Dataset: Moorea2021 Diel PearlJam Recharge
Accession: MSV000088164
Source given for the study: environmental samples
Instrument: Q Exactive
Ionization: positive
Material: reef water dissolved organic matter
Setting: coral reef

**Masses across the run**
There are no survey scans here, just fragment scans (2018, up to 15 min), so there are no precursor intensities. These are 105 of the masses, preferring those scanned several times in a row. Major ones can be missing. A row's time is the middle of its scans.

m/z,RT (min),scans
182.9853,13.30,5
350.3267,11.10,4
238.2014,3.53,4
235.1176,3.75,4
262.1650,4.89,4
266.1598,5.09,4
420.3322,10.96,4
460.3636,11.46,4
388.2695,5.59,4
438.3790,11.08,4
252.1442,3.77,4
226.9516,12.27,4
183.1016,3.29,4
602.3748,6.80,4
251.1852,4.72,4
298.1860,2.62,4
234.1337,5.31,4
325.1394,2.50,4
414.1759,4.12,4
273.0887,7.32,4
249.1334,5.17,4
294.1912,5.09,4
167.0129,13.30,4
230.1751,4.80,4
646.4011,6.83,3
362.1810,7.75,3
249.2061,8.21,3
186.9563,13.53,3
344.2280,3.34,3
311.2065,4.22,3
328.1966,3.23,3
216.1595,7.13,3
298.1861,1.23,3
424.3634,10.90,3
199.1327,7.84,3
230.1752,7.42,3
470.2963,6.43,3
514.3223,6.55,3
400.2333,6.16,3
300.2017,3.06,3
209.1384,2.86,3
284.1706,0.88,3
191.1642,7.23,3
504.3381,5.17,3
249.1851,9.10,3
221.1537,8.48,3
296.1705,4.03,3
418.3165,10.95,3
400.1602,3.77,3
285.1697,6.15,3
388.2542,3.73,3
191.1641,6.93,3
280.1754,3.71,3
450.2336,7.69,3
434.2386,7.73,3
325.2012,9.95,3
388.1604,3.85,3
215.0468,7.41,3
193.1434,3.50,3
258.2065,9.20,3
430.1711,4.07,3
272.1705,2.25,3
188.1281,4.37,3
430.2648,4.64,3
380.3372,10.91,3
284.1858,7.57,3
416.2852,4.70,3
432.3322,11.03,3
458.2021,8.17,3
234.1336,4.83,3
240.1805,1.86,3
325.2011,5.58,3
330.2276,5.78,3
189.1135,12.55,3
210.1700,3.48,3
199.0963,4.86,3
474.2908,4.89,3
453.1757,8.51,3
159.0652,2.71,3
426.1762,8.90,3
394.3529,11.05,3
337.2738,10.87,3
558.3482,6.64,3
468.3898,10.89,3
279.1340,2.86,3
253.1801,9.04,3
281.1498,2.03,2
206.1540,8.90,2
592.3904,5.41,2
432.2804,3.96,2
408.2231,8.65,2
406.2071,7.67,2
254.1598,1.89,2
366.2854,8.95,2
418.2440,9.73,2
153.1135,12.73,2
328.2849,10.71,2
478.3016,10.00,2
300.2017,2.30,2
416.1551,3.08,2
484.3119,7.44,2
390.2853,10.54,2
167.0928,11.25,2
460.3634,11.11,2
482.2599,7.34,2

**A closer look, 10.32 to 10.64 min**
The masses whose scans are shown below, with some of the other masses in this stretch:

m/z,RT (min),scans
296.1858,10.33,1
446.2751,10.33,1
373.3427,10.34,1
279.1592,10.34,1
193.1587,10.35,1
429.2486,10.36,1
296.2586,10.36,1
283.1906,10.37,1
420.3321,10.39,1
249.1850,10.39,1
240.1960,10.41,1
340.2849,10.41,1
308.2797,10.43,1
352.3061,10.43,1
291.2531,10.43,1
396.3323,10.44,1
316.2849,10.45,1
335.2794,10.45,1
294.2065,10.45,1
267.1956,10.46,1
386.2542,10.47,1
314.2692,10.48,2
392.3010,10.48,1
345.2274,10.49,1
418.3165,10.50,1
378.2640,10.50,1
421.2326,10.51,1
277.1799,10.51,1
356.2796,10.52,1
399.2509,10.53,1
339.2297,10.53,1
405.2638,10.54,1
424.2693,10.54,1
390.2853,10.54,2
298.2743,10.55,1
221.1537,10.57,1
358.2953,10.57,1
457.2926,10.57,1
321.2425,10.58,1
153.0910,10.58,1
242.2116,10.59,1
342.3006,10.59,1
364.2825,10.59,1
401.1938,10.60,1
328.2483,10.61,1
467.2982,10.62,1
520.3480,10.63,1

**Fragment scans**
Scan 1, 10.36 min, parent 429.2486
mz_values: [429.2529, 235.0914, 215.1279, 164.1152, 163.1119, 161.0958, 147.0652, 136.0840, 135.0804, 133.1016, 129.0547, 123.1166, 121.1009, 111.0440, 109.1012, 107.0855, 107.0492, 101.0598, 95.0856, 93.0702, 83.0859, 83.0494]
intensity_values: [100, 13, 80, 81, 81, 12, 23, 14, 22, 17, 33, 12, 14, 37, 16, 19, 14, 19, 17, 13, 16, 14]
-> The ion at 215.1279 would be the monomer if this is a proton-bound dimer. Fragments with one fitting formula: 163.1119 C11H15O+, 135.0804 C9H11O+, 129.0547 C6H9O3+, 111.0440 C6H7O2+, 107.0855 C8H11+. No formula scored well. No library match.

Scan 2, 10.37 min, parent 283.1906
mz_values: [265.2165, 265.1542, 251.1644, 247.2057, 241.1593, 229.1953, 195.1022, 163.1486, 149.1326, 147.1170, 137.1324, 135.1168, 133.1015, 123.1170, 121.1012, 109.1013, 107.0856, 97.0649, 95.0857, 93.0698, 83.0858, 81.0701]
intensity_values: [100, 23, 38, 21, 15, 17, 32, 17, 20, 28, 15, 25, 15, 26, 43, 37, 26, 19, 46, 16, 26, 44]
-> Mass differences fit CH4O to 251.1644, C6H10O4 to 137.1324. Assigned product ions: 121.1012 C9H13+, 95.0857 C7H11+, 81.0701 C6H9+. Composition C16H27O4+; not identified further. (p = 0.99)

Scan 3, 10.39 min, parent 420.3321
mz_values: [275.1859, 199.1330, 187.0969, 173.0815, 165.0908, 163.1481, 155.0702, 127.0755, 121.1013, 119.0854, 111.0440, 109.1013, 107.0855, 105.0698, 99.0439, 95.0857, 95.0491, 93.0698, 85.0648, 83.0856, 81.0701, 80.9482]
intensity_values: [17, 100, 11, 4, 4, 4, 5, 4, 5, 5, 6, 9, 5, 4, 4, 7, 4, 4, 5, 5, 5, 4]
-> Tentative formulas, best first: C22H46NO6+ 0.78. Top candidate: [M+NH4]+ of C22H42O6. Assuming C22H46NO6+: fragment formulas: 275.1859 C14H27O5+, 199.1330 C11H19O3+, 187.0969 C9H15O4+, 111.0440 C6H7O2+, 109.1013 C8H13+, 95.0857 C7H11+. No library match.

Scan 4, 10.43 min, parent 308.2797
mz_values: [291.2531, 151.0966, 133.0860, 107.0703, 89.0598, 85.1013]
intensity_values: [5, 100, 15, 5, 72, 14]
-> Assigned product ions: 291.2531 C16H35O4+, 151.0966 C6H15O4+, 107.0703 C4H11O3+, 85.1013 C6H13+. Tentatively 2-[2-(2-decoxyethoxy)ethoxy]ethanol, CCCCCCCCCCOCCOCCOCCO or a related isomer (C16H34O4, [M+NH4]+). (p = 0.56) Likely class: Organooxygen compounds.

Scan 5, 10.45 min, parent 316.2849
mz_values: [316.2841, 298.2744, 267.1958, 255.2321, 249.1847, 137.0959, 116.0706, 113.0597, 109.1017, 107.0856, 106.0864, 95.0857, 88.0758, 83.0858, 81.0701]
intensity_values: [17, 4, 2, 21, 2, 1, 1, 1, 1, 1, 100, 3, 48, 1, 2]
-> Assigned product ions: 255.2321 C16H31O2+, 106.0864 C4H12NO2+, 88.0758 C4H10NO+. Tentatively N,N-bis(2-hydroxyethyl)tetradecanamide, CCCCCCCCCCCCCC(=O)N(CCO)CCO or a related isomer (C18H37NO3, [M+H]+). (p = 0.55) Likely class: Fatty Acyls.

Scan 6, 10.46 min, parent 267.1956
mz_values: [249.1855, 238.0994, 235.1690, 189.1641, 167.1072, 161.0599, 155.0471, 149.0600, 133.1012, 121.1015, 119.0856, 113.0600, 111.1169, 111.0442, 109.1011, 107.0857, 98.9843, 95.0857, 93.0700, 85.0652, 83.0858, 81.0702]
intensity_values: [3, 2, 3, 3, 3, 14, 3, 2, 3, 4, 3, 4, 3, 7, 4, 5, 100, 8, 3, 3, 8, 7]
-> Fragments: 111.0442 C6H7O2+, 95.0857 C7H11+, 83.0858 C6H11+, 81.0702 C6H9+. Composition C16H27O3+; not identified further. Some main peaks are unassigned, so the spectrum may be mixed.

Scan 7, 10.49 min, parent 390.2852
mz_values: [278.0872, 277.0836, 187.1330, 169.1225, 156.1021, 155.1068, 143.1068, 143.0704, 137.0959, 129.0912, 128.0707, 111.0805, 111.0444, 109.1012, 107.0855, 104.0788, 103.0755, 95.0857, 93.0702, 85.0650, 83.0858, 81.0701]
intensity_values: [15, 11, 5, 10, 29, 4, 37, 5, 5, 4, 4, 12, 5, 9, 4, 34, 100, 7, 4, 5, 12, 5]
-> Composition C20H40NO6+; not identified further. This scan alone may not settle the call. (p = 0.97)

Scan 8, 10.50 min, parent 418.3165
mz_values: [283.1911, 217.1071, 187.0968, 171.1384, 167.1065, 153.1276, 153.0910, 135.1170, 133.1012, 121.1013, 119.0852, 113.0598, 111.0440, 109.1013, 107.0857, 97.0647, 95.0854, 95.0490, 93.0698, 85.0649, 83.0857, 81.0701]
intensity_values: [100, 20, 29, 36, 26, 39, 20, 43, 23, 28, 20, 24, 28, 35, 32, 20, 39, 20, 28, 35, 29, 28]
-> Fragments: 153.1276 C10H17O+, 135.1170 C10H15+, 95.0854 C7H11+. Tentative composition C22H44NO6+. (p = 0.67)

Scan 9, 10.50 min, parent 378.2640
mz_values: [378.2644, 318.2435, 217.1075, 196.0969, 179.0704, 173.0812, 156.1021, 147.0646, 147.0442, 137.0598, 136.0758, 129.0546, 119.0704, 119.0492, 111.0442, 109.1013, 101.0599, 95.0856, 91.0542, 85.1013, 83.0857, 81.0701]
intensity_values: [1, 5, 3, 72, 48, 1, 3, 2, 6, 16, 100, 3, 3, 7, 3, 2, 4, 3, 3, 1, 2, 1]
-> [M+H]+ of C22H35NO4; probably CCCCCCCCCCCC(=O)NC(Cc1ccc(O)cc1)C(=O)OC or a near isomer. (p = 0.82) Likely class: Carboxylic acids and derivatives.

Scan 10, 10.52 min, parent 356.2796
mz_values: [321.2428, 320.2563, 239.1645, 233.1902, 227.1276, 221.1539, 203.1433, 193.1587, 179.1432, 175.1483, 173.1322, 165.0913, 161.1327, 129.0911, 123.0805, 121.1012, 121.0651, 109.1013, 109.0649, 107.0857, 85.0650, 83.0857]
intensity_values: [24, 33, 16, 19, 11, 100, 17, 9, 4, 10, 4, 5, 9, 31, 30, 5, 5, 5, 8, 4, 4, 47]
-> Mass differences fit H2O + NH3 to 321.2428. Composition C20H38NO4+; not identified further. This scan alone may not settle the call. (p = 0.94)

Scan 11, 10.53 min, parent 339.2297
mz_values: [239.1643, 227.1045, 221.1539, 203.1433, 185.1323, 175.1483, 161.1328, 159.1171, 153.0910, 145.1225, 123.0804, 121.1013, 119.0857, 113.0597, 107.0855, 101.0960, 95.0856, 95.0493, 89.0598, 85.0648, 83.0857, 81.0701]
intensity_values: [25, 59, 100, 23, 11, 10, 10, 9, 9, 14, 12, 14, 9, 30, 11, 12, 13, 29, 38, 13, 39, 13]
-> Tentative composition C16H36O5P+. This scan alone may not settle the call. (p = 0.86)

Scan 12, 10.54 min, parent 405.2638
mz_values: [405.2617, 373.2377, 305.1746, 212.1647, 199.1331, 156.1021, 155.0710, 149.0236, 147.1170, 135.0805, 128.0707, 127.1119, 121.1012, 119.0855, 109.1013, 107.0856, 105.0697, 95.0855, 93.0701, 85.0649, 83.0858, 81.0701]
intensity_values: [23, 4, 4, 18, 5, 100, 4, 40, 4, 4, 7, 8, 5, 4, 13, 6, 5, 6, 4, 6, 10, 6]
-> Tentative composition C24H37O5+. This scan alone may not settle the call. Some main peaks are unassigned, so the spectrum may be mixed.

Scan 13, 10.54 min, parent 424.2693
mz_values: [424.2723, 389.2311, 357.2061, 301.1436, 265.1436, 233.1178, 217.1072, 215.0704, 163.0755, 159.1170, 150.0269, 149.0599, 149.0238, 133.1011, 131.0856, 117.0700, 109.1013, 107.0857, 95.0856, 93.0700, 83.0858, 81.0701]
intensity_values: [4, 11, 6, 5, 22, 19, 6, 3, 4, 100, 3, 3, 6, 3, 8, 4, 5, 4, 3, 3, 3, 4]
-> Mass differences fit H2O + NH3 to 389.2311. Fragments: 389.2311 C23H33O5+, 265.1436 C15H21O4+, 233.1178 C14H17O3+, 159.1170 C12H15+, 149.0238 C8H5O3+, 131.0856 C10H11+. Tentative composition C23H38NO6+. (p = 0.81)

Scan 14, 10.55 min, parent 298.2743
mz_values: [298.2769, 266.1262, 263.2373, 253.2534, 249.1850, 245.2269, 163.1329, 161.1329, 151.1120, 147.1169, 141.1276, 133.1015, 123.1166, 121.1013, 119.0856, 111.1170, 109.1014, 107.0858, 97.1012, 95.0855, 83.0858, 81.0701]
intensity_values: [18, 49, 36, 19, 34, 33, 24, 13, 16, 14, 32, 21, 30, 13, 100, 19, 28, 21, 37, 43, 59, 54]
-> Assigned ions: 119.0856 C9H11+, 83.0858 C6H11+. Composition C18H36NO2+; not identified further. (p = 1.00)

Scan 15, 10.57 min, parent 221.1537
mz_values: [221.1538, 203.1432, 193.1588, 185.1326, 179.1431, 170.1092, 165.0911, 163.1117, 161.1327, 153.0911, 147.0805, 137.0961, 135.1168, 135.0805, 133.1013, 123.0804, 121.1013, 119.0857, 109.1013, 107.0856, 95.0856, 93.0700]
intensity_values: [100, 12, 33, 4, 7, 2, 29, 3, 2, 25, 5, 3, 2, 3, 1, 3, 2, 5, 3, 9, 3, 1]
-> Peaks explained: 193.1588 C13H21O+, 165.0911 C10H13O2+, 153.0911 C9H13O2+. Composition C14H21O2+; not identified further. (p = 1.00)

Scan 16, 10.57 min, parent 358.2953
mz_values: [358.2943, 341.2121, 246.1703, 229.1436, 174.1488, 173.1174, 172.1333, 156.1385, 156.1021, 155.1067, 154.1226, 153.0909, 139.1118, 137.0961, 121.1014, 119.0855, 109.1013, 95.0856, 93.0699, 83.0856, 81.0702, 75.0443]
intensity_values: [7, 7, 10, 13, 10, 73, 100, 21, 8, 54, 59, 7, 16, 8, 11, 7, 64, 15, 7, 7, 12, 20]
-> Peaks explained: 173.1174 C9H17O3+, 172.1333 C9H18NO2+, 154.1226 C9H16NO+, 109.1013 C8H13+. Composition C20H40NO4+; not identified further. (p = 0.93)

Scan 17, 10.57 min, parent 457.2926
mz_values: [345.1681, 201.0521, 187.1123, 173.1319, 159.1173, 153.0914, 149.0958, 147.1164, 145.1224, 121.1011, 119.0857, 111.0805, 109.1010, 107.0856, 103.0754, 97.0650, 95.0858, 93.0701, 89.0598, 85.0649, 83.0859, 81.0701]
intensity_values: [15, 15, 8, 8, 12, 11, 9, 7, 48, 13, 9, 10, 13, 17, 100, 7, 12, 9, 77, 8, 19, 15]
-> Fragments with one fitting formula: 145.1224 C8H17O2+, 107.0856 C8H11+, 103.0754 C5H11O2+, 89.0598 C4H9O2+, 83.0859 C6H11+. Commonly read as 89.0598 (polyethylene glycol unit), though other structures fit. Tentative formulas, best first: C21H46O8P+ 0.11. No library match.

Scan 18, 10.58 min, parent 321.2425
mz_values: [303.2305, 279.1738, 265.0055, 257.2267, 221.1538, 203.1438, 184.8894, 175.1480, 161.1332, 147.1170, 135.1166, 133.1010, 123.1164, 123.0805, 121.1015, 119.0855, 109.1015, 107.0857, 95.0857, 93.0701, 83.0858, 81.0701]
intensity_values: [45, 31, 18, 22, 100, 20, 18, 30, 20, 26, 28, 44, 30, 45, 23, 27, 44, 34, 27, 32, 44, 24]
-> Fragments: 221.1538 C14H21O2+, 123.0805 C8H11O+, 83.0858 C6H11+. Composition C20H33O3+; not identified further. (p = 1.00)

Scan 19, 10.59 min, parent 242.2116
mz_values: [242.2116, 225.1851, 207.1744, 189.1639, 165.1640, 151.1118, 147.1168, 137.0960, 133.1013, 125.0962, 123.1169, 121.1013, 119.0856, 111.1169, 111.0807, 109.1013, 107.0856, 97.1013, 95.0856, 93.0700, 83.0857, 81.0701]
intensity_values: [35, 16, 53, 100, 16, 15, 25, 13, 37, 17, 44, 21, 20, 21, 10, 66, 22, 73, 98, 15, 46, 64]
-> Fragment formulas: 189.1639 C14H21+, 97.1013 C7H13+, 95.0856 C7H11+. Composition C14H28NO2+; not identified further. (p = 1.00)

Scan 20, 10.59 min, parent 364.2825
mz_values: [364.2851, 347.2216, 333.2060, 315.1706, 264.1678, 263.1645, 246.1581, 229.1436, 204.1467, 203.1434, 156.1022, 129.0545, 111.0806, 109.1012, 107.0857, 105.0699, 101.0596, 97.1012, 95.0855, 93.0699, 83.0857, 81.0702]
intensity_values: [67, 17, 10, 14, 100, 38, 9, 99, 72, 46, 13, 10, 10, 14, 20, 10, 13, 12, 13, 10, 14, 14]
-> Fragments with one fitting formula: 156.1022 C8H14NO2+, 109.1012 C8H13+, 107.0857 C8H11+, 83.0857 C6H11+, 81.0702 C6H9+. No formula scored well. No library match.

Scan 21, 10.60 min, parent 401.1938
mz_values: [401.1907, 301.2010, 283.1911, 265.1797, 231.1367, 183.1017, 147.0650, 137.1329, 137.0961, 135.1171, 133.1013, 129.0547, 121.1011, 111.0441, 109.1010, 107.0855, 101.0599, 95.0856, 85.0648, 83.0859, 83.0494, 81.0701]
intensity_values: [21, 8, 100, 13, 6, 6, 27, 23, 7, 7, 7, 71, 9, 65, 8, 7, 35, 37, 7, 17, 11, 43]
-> Peaks explained: 283.1911 C16H27O4+, 129.0547 C6H9O3+, 111.0441 C6H7O2+, 81.0701 C6H9+. Likely formula C21H30O6 ([M+Na]+, ion C21H30NaO6+). (p = 0.74)

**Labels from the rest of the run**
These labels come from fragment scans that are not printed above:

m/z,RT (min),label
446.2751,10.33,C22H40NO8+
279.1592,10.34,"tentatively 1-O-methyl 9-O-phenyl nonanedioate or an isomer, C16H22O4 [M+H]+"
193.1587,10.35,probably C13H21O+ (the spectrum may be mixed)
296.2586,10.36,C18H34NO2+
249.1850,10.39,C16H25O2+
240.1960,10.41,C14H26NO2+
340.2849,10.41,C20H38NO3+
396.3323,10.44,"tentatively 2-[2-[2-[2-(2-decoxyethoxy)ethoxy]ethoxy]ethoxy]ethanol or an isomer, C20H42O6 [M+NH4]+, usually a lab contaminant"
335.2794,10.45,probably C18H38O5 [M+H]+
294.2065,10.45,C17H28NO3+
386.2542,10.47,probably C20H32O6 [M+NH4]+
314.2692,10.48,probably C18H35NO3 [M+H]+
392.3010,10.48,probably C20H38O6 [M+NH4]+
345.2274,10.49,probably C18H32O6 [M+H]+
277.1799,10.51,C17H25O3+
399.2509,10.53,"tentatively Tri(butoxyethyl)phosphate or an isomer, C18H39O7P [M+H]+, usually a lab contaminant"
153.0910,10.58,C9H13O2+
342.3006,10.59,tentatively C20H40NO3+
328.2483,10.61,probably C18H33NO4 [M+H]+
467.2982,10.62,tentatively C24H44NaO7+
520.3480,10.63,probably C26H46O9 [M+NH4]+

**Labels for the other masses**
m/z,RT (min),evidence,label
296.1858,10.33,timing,probably [M+NH4]+ of the molecule that gives 279.1592 (tentatively 1-O-methyl 9-O-phenyl nonanedioate or an isomer)
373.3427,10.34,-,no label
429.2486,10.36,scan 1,no label
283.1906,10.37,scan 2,C16H27O4+
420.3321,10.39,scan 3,no label
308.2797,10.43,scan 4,"tentatively 2-[2-(2-decoxyethoxy)ethoxy]ethanol or an isomer, C16H34O4 [M+NH4]+, usually a lab contaminant"
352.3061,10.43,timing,probably [M+NH4]+ of the molecule that gives 335.2794 (C18H38O5)
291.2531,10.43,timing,"probably [M+H]+ of the molecule that gives 308.2797 (tentatively 2-[2-(2-decoxyethoxy)ethoxy]ethanol or an isomer), usually a lab contaminant"
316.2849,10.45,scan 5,"tentatively N,N-bis(2-hydroxyethyl)tetradecanamide or an isomer, C18H37NO3 [M+H]+, usually a lab contaminant"
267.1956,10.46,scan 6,probably C16H27O3+ (the spectrum may be mixed)
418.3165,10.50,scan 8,tentatively C22H44NO6+
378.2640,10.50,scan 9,"likely CCCCCCCCCCCC(=O)NC(Cc1ccc(O)cc1)C(=O)OC or an isomer, C22H35NO4 [M+H]+"
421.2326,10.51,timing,"probably [M+Na]+ of the molecule that gives 399.2509 (tentatively Tri(butoxyethyl)phosphate or an isomer), usually a lab contaminant"
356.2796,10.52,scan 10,probably C20H38NO4+
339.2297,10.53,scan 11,tentatively C16H36O5P+
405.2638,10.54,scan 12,tentatively C24H37O5+ (the spectrum may be mixed)
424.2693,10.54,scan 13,tentatively C23H38NO6+
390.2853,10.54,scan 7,probably C20H40NO6+
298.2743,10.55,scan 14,C18H36NO2+
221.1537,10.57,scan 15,C14H21O2+
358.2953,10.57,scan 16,C20H40NO4+
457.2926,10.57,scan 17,no label
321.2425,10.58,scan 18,C20H33O3+
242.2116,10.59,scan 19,C14H28NO2+
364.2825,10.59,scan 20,no label
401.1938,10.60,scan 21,probably C21H30O6 [M+Na]+

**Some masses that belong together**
- At 10.34 min, 2 masses probably come from one molecule, tentatively 1-O-methyl 9-O-phenyl nonanedioate or an isomer (C16H22O4): 279.1592 [M+H]+ and 296.1858 [M+NH4]+.
- At 10.43 min, 2 masses probably come from one molecule, tentatively 2-[2-(2-decoxyethoxy)ethoxy]ethanol or an isomer (C16H34O4), usually a lab contaminant: 308.2797 [M+NH4]+ and 291.2531 [M+H]+.
- At 10.45 min, 2 masses probably come from one molecule, C18H38O5: 335.2794 [M+H]+ and 352.3061 [M+NH4]+.
- At 10.53 min, 2 masses probably come from one molecule, tentatively Tri(butoxyethyl)phosphate or an isomer (C18H39O7P), usually a lab contaminant: 399.2509 [M+H]+ and 421.2326 [M+Na]+.